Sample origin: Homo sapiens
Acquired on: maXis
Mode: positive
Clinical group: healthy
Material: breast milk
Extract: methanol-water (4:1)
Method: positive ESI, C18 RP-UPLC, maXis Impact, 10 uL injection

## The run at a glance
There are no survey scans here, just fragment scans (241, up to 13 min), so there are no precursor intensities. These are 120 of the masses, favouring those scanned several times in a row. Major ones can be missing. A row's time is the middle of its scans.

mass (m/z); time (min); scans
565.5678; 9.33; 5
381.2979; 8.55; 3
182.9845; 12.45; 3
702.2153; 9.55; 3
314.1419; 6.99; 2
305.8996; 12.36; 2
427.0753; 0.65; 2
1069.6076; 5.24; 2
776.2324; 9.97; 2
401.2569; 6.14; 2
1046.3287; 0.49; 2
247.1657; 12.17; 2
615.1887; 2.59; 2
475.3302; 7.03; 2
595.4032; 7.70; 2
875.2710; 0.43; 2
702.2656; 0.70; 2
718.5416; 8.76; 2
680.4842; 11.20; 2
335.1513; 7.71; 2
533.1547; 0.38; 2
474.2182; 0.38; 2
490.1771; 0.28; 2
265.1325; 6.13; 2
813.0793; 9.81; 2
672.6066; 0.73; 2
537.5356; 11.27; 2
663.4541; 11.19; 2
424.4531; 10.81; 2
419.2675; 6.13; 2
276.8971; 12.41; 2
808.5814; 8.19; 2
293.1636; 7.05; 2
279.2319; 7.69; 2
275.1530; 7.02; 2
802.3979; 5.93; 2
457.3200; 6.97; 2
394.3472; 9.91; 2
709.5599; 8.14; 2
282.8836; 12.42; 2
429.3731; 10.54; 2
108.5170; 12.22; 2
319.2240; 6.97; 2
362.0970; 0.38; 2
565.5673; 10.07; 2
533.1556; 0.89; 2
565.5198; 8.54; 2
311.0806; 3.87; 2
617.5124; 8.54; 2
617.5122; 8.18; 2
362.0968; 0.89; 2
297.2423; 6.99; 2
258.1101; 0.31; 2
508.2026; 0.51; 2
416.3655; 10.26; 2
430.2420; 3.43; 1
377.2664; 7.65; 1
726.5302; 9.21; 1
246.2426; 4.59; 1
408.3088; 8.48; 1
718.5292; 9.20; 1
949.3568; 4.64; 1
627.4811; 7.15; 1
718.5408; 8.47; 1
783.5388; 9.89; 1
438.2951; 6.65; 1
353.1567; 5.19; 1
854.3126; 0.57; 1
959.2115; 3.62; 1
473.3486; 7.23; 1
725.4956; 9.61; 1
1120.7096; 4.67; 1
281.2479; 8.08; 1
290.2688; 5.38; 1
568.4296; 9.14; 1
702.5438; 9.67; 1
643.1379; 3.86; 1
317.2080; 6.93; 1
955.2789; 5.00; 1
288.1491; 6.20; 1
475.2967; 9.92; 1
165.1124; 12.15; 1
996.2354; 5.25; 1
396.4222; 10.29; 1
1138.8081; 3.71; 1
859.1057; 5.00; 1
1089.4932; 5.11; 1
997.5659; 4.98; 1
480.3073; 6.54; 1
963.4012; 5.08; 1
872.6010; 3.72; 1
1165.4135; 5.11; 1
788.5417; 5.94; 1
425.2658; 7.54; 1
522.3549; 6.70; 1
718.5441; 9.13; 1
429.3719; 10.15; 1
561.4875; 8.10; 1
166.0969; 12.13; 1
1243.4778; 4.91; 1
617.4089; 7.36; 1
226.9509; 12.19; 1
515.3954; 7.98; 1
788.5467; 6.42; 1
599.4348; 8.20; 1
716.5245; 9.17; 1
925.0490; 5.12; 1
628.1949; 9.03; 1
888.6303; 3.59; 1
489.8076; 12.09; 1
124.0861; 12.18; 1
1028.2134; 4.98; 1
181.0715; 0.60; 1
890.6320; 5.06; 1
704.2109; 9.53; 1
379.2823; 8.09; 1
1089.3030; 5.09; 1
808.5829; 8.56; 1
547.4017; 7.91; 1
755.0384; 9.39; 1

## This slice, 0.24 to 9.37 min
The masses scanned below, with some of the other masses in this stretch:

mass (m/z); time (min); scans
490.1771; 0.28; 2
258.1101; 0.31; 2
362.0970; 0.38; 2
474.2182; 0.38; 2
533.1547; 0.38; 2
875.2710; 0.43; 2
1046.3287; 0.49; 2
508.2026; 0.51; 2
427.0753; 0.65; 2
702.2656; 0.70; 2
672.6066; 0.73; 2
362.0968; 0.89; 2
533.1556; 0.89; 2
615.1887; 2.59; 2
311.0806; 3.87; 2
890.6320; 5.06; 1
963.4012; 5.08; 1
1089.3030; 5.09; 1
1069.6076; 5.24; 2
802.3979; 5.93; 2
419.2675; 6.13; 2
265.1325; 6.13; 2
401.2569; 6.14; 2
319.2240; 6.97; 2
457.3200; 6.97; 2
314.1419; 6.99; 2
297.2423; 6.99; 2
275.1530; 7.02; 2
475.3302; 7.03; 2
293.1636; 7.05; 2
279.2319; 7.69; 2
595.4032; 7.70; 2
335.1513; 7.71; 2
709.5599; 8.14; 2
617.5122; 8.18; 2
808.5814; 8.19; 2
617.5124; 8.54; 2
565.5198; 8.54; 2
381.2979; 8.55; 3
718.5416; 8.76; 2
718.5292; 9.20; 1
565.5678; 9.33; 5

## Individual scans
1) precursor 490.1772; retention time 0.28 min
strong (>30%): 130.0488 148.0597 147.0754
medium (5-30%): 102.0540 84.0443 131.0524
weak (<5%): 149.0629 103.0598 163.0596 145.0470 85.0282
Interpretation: Likely magnesium adduct ion: MgC17H30N4O11+. Confidence 0.56.

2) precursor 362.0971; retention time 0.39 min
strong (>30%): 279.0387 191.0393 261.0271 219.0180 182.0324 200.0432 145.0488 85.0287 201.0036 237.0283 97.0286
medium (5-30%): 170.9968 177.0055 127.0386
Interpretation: Losses from the precursor: C6H10O5 to 200.0432. Small ions: 97.0286 C5H5O2+, 85.0287 C4H5O2+. Formula: undetermined. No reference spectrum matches.

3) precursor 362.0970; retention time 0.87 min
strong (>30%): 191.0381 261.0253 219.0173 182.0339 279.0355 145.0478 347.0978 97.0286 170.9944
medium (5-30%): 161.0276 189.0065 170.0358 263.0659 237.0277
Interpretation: Losses from the precursor: C6H12O6 to 182.0339. Small ions: 97.0286 C5H5O2+. Formula: undetermined. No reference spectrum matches.

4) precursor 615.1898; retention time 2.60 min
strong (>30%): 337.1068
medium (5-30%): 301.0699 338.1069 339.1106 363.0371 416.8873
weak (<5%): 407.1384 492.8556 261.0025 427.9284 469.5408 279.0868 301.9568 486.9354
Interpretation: Formula: undetermined. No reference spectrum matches.

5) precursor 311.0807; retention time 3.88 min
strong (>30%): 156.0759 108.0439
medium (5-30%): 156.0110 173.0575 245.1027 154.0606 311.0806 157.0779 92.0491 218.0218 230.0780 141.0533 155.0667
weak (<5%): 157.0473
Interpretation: [M+H]+ of C12H14N4O4S, probably Sulfadimethoxine, COc1cc(NS(=O)(=O)c2ccc(N)cc2)nc(OC)n1. Confidence 0.78. Likely class: Benzene and substituted derivatives.
Ranked candidates for C12H14N4O4S [M+H]+:
  0.78 Sulfadimethoxine, COc1cc(NS(=O)(=O)c2ccc(N)cc2)nc(OC)n1
  0.09 sulphamoprine, COc1cc(OC)nc(NS(=O)(=O)c2ccc(N)cc2)n1
  0.05 Sulfadoxine, COc1ncnc(NS(=O)(=O)c2ccc(N)cc2)c1OC
  0.08 other
Peak assignments:
  m/z 311.0806 C12H15N4O4S+ precursor
  m/z 245.1027 C12H13N4O2+ loss of H2O2S
  m/z 218.0218 C6H8N3O4S+ (piece *S(=O)(=O)Nc1cc(OC)nc(OC)n1)
  m/z 173.0575 C9H7N3O+•
  m/z 156.0759 C6H10N3O2+ (piece *Nc1cc(OC)nc(OC)n1)
  m/z 156.0110 C6H6NO2S+ (piece *S(=O)(=O)c1ccc(N)cc1)
  m/z 154.0606 C6H8N3O2+ (piece *Nc1cc(OC)nc(OC)n1)
  m/z 108.0439 C6H6NO+
  m/z 92.0491 C6H6N+ (piece *c1ccc(N)cc1)

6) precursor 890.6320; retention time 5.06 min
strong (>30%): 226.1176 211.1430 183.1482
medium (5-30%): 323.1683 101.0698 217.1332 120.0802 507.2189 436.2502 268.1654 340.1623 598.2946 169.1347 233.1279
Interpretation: Small ions: 120.0802 C8H10N+. Formula: undetermined. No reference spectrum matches.

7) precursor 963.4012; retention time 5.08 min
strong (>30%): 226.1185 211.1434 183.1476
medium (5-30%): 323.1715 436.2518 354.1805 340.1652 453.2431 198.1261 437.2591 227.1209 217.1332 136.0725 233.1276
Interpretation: Formula: undetermined. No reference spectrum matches.

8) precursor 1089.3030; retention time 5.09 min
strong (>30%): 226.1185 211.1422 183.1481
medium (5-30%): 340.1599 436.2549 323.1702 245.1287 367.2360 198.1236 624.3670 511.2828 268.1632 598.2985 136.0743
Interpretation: Formula: undetermined. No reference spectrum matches.

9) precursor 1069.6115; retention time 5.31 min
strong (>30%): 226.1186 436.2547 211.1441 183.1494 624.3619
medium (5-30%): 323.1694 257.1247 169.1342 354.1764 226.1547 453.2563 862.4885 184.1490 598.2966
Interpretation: Small ions: 169.1342 C9H17N2O+. Formula: undetermined. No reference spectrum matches.

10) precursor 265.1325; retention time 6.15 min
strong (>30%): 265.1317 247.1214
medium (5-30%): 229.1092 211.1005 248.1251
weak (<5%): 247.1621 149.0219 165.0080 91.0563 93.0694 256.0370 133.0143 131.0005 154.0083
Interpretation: Losses from the precursor: H2O to 247.1214, 3 H2O to 211.1005. Formula: undetermined. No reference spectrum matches.

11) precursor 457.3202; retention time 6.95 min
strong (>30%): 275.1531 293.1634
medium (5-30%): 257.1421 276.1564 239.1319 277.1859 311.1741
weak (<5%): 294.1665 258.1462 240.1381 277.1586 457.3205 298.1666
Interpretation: Tentative formulas, best first: C23H45N4O3S+, score 0.13. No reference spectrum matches.

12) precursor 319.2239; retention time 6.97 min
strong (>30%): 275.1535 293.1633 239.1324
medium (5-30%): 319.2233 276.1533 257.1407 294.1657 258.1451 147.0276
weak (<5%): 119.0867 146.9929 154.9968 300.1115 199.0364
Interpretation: Composition C18H32NaO3+; not identified further. Another ion of the same compound would help confirm this. Much of the strong signal is not assigned to this ion.

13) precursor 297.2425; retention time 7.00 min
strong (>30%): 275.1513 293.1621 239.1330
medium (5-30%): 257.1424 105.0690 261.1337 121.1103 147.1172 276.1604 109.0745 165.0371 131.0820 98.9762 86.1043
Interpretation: Composition C18H33O3+; not identified further. A better scan would help confirm this. Much of the strong signal is not assigned to this ion.

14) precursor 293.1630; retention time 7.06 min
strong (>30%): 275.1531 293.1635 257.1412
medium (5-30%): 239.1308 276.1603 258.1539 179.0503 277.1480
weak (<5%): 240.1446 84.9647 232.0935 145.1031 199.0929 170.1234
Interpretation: Losses from the precursor: H2O to 275.1531, 2 H2O to 257.1412, 3 H2O to 239.1308. Formula: undetermined. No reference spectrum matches.

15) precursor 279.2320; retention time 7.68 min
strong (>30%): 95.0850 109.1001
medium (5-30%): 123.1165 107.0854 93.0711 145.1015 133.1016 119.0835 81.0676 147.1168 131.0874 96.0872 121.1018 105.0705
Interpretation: Probably FA 18:3, C18H30O2, as [M+H]+. Confidence 0.80.
Peak assignments:
  m/z 147.1168 C11H15+
  m/z 145.1015 C11H13+
  m/z 133.1016 C10H13+
  m/z 123.1165 C9H15+
  m/z 121.1018 C9H13+
  m/z 107.0854 C8H11+
  m/z 105.0705 C8H9+
  m/z 95.0850 C7H11+

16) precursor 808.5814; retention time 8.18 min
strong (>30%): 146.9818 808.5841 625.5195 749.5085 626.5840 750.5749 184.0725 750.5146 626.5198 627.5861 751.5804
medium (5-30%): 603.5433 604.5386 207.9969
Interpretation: Tentative composition C46H83NO8P+. Confidence 0.74. Likely class: Glycerophospholipids.
Peak assignments:
  m/z 808.5841 C46H83NO8P+ precursor
  m/z 749.5085 C43H74O8P+ loss of C3H9N
  m/z 184.0725 C5H15NO4P+

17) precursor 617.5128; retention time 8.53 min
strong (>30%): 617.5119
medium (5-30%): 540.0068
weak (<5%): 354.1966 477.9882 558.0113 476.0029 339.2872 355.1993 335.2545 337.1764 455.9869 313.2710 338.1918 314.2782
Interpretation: Composition C37H70NaO5+; not identified further. A better scan would help confirm this.

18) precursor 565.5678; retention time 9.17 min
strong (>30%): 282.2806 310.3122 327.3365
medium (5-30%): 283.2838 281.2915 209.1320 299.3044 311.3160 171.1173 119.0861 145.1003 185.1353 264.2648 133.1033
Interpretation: Tentative composition C36H73N2O2+.

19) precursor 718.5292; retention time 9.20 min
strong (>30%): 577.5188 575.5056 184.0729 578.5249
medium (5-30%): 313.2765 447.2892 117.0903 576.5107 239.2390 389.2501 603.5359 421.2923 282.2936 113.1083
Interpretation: Tentatively the lipid PE 34:2 (C39H74NO8P, [M+H]+). The selected precursor is its M+2 isotope peak. Confidence 0.59.

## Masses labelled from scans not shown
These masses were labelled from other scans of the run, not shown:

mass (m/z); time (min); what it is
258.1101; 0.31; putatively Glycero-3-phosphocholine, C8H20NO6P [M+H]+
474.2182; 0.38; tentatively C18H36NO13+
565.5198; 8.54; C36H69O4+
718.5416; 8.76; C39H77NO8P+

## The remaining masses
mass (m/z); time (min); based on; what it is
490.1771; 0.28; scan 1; probably a magnesium adduct ion
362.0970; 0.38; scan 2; unlabelled
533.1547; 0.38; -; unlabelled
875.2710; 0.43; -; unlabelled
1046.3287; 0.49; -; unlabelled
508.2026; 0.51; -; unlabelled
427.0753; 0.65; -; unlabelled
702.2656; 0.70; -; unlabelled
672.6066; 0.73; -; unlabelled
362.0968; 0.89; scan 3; unlabelled
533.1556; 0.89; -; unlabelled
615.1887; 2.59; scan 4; unlabelled
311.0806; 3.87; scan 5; likely Sulfadimethoxine, C12H14N4O4S [M+H]+, often an added standard
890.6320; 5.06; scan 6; unlabelled
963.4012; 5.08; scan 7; unlabelled
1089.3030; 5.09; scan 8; unlabelled
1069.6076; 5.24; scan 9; unlabelled
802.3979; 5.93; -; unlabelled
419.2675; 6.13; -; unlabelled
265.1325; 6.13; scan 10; unlabelled
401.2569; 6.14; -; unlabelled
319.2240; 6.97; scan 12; probably C18H32NaO3+ (the spectrum may be mixed)
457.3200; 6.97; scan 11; unlabelled
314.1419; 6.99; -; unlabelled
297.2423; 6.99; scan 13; probably C18H33O3+ (the spectrum may be mixed)
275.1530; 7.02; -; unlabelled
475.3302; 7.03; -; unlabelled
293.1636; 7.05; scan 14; unlabelled
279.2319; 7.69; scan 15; likely FA 18:3, C18H30O2 [M+H]+
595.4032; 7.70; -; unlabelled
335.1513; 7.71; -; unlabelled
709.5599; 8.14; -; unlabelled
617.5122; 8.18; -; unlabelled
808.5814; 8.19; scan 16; tentatively C46H83NO8P+
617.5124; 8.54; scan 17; probably C37H70NaO5+
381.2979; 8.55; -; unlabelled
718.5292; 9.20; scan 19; perhaps an isotope peak of C39H75NO8P+
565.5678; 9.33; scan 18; tentatively C36H73N2O2+